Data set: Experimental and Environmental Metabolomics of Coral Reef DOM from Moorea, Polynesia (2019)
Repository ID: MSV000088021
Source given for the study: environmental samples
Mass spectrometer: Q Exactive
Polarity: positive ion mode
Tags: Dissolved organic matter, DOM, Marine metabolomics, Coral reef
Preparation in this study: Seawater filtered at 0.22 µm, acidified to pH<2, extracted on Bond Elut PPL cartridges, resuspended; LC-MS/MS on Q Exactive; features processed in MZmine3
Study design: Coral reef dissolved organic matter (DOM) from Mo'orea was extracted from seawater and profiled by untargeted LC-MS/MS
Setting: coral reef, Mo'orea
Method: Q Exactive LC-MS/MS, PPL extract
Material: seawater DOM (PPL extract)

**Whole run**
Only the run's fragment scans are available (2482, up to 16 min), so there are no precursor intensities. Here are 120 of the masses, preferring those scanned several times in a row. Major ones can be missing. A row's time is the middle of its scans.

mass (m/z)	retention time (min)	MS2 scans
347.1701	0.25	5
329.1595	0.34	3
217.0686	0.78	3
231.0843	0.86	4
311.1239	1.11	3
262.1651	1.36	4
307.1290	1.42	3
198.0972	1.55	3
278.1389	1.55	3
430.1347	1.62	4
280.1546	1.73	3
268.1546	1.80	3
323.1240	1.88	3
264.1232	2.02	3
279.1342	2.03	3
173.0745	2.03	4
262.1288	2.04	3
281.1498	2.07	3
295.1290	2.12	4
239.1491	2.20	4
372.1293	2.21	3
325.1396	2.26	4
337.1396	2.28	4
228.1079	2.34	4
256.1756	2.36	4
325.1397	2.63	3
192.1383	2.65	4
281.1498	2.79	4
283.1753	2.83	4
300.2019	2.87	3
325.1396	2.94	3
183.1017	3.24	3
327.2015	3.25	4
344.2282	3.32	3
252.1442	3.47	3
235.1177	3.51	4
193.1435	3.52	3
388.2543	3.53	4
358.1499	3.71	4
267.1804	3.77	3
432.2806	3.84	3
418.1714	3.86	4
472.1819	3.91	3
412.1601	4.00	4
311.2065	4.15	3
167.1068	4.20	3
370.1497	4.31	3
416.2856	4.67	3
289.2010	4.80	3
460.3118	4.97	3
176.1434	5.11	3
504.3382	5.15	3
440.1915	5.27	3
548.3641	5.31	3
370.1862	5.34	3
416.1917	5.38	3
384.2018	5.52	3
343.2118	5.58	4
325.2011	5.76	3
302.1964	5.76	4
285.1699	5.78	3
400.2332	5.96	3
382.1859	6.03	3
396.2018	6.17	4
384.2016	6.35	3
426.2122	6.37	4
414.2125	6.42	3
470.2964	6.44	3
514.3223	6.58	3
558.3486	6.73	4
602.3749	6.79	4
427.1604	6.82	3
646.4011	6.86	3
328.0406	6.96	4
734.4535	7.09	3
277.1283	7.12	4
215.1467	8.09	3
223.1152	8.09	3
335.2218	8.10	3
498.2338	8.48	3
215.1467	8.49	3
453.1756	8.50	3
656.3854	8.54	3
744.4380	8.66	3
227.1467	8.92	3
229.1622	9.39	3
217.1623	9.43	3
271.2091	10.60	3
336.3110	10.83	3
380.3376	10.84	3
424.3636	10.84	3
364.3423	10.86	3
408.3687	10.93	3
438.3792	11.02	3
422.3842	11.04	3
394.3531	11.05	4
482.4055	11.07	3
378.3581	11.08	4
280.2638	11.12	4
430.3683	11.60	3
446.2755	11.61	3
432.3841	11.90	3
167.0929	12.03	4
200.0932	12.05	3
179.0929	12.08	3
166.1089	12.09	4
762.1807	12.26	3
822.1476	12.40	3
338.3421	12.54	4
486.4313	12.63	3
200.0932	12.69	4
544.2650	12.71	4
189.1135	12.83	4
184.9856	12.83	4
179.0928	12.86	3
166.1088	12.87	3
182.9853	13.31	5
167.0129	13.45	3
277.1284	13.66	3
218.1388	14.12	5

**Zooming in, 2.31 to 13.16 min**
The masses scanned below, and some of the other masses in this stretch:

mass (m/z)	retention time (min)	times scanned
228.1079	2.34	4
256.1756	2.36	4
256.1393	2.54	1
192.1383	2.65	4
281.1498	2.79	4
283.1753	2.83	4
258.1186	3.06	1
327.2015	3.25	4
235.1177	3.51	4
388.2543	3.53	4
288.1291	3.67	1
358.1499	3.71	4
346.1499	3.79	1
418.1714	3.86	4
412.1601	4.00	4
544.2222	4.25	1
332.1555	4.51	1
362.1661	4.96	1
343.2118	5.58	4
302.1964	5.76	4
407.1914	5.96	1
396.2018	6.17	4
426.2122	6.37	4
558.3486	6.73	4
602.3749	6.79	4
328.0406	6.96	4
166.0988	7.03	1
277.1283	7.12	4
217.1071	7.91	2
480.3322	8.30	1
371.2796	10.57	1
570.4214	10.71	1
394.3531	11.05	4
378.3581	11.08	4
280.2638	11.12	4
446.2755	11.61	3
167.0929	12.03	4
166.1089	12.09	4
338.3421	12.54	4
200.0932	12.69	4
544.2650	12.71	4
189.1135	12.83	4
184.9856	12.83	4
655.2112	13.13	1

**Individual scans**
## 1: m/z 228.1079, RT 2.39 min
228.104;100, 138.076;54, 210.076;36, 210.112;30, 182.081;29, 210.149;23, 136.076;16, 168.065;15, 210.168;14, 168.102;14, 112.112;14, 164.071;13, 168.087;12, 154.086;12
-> Neutral losses: C2H4O2 to 168.087.

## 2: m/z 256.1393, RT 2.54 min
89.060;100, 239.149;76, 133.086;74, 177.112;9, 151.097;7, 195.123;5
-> Ion C9H22NO7+, likely [M+NH4]+ of C9H18O7; structure open. (p = 0.78).
Chance of each structure for C9H18O7 [M+NH4]+: O=C(O)OCCOCCOCCOCCO: 0.47; something else: 0.53
Fragment ions: 89.060: C4H9O2+; 133.086: C6H13O3+; 151.097: C6H15O4+; 177.112: C8H17O4+; 195.123: C8H19O5+

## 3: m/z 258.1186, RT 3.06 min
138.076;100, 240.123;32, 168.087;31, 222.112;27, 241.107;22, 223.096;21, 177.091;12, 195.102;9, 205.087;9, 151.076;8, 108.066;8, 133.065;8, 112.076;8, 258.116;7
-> Fragments with one fitting formula: 108.066 C3H10NO3+.

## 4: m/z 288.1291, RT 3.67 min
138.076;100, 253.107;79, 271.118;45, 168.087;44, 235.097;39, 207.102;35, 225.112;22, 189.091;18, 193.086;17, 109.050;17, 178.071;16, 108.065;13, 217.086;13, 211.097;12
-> Neutral losses: C6H12O6 to 108.065. Fragments with one fitting formula: 109.050 C3H9O4+, 108.065 C3H10NO3+.

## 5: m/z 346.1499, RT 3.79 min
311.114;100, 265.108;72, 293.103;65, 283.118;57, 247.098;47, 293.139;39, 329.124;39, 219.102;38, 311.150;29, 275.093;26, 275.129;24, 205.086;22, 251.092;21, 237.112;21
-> Ion C15H24NO8+, likely [M+NH4]+ of C15H20O8; structure open. (p = 1.00).
Fragment ions: 205.086: C12H13O3+; 219.102: C13H15O3+; 237.112: C13H17O4+; 251.092: C13H15O5+; 265.108: C14H17O5+; 275.093: C15H15O5+; 283.118: C14H19O6+; 293.103: C15H17O6+; 329.124: C15H21O8+

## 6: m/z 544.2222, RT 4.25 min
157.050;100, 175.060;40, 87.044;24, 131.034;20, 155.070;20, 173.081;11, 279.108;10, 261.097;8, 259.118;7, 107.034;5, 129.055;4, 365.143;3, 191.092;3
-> Fragments with one fitting formula: 173.081 C8H13O4+, 157.050 C7H9O4+, 155.070 C8H11O3+, 131.034 C5H7O4+, 87.044 C4H7O2+.

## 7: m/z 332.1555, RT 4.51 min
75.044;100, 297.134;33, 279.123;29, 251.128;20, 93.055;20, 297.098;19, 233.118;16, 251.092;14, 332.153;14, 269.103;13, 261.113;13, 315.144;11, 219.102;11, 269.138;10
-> Ion C11H26NO10+, likely [M+NH4]+ of C11H22O10; structure open.

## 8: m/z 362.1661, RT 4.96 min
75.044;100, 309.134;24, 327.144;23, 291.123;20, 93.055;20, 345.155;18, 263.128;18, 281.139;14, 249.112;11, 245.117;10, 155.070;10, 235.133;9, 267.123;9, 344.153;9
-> Ion C12H28NO11+, likely [M+NH4]+ of C12H24O11; structure open.

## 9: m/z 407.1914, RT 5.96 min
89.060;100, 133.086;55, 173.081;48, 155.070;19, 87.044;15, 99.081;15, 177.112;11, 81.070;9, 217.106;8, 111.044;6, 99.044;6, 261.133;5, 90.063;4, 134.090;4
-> Ion C18H31O10+, likely [M+H]+ of C18H30O10; structure open. (p = 0.85).
Chance of each structure for C18H30O10 [M+H]+: O=C(O)CCCCC(=O)OCCOCCOCCOC(=O)CCCCC(=O)O: 0.27; something else: 0.73
Fragment ions: 81.070: C6H9+; 87.044: C4H7O2+; 89.060: C4H9O2+; 99.044: C5H7O2+; 99.081: C6H11O+; 111.044: C6H7O2+; 133.086: C6H13O3+; 155.070: C8H11O3+; 173.081: C8H13O4+; 177.112: C8H17O4+; 217.106: C10H17O5+; 261.133: C12H21O6+

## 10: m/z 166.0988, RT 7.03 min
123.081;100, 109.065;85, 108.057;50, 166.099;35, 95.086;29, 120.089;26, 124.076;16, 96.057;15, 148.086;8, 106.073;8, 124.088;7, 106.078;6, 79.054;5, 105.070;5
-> Fragments with one fitting formula: 124.076 C7H10NO+, 123.081 C8H11O+, 109.065 C7H9O+, 105.070 C8H9+, 95.086 C7H11+, 79.054 C6H7+.

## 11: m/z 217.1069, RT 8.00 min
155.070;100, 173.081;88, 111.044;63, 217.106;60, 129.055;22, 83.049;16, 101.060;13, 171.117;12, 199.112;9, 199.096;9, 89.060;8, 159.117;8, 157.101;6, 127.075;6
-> Tentatively Lactone G (AA-DEG), O=C1CCCCC(=O)OCCOCCO1 or a related isomer (C10H16O5, [M+H]+). (p = 0.61).
Chance of each structure for C10H16O5 [M+H]+: Lactone G (AA-DEG), O=C1CCCCC(=O)OCCOCCO1: 0.43; something else: 0.57
Fragment ions: 83.049: C5H7O+; 89.060: C4H9O2+; 101.060: C5H9O2+; 111.044: C6H7O2+; 127.075: C7H11O2+; 129.055: C6H9O3+; 155.070: C8H11O3+; 173.081: C8H13O4+; 199.096: C10H15O4+; 217.106: C10H17O5+ (precursor)

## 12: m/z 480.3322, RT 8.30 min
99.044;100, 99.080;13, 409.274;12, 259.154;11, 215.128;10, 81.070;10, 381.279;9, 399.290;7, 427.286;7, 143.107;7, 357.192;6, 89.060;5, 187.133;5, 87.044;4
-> Ion C27H46NO6+, likely [M+NH4]+ of C27H42O6; structure open. (p = 0.87).
Chance of each structure for C27H42O6 [M+NH4]+: shidasterone, CC1(C)CCC(C(C)(O)C2CCC3(O)C4=CC(=O)C5CC(O)C(O)CC5(C)C4CCC23C)O1: 0.40; 3-dehydroecdysone, CC(C(O)CCC(C)(C)O)C1CCC2(O)C3=CC(=O)C4CC(=O)C(O)CC4(C)C3CCC12C: 0.22; Podecdysone B, CC(C)(O)CCC(O)C(C)(O)C1CC=C2C3=C(CCC21C)C1(C)CC(O)C(O)CC1C(=O)C3: 0.08; CC(C1CCC(C)(C)O1)C1CCC2(O)C3=CC(=O)C4CC(O)C(O)CC4(C)C3C(O)CC12C: 0.03; something else: 0.27
Fragment ions: 81.070: C6H9+; 87.044: C4H7O2+; 99.044: C5H7O2+; 99.080: C6H11O+; 143.107: C8H15O2+; 187.133: C10H19O3+; 215.128: C11H19O4+; 259.154: C13H23O5+; 381.279: C26H37O2+; 399.290: C26H39O3+; 409.274: C27H37O3+; 427.286: C27H39O4+

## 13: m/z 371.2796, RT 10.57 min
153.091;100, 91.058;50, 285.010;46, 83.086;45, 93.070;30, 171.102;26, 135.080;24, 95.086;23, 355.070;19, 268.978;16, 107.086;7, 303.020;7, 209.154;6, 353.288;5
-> Best ion formula, uncertain: C21H39O5+. (p = 0.84).
Fragment ions: 83.086: C6H11+; 93.070: C7H9+; 95.086: C7H11+; 107.086: C8H11+; 135.080: C9H11O+; 153.091: C9H13O2+; 171.102: C9H15O3+; 209.154: C13H21O2+

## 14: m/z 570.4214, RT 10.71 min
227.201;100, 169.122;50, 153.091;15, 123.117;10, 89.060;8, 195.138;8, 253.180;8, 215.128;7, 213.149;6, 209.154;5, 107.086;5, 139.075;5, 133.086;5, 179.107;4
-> [M+NH4]+ of C28H56O10; probably CCCCCCCCCCCC(=O)OCCOCCOCCOCCOCCOCCOCCOCCO or a near isomer. (p = 0.71).
Fragment ions: 89.060: C4H9O2+; 107.086: C8H11+; 123.117: C9H15+; 133.086: C6H13O3+; 139.075: C8H11O2+; 153.091: C9H13O2+; 169.122: C10H17O2+; 179.107: C11H15O2+; 195.138: C12H19O2+; 209.154: C13H21O2+; 213.149: C12H21O3+; 215.128: C11H19O4+; 227.201: C14H27O2+; 253.180: C15H25O3+

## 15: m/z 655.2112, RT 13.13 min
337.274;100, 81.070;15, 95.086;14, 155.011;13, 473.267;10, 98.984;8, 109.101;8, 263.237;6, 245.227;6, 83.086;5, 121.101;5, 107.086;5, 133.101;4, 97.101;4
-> Fragments with one fitting formula: 121.101 C9H13+, 109.101 C8H13+, 95.086 C7H11+, 83.086 C6H11+, 81.070 C6H9+.

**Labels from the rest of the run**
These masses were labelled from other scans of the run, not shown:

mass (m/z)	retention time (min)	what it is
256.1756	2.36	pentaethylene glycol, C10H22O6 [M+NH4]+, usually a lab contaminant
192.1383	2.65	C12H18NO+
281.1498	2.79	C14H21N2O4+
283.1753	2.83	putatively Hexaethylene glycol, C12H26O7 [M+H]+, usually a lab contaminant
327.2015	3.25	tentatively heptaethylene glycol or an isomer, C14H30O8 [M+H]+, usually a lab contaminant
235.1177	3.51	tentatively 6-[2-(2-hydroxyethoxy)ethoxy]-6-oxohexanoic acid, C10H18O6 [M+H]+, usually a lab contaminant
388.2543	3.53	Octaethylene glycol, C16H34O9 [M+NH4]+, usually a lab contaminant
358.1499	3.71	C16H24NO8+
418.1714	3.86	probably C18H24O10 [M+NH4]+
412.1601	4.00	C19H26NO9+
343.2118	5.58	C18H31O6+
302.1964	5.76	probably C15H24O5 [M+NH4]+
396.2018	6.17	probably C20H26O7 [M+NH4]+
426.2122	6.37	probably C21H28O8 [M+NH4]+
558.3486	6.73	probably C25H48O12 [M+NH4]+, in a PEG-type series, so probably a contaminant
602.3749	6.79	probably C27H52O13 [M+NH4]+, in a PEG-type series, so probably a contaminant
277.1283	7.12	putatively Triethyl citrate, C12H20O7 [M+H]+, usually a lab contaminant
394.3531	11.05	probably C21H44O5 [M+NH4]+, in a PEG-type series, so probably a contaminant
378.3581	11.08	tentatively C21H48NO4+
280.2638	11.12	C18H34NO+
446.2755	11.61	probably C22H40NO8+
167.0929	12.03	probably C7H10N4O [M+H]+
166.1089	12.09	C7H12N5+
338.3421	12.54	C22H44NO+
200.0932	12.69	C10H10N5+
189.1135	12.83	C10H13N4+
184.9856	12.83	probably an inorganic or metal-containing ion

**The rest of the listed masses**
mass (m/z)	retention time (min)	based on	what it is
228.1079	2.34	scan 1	no label
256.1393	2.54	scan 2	probably C9H18O7 [M+NH4]+
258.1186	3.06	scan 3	no label
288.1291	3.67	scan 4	no label
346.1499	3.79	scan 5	probably C15H20O8 [M+NH4]+
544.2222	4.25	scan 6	no label
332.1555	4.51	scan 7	probably C11H22O10 [M+NH4]+
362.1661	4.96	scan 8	probably C12H24O11 [M+NH4]+
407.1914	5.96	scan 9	probably C18H30O10 [M+H]+
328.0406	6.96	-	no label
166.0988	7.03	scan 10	no label
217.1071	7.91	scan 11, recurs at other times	tentatively Lactone G (AA-DEG) or an isomer, C10H16O5 [M+H]+, usually a lab contaminant (perhaps background, or a peak's tail)
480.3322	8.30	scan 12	probably C27H42O6 [M+NH4]+
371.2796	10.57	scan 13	tentatively C21H39O5+
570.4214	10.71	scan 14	likely CCCCCCCCCCCC(=O)OCCOCCOCCOCCOCCOCCOCCOCCO or an isomer, C28H56O10 [M+NH4]+, usually a lab contaminant
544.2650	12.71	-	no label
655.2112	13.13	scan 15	no label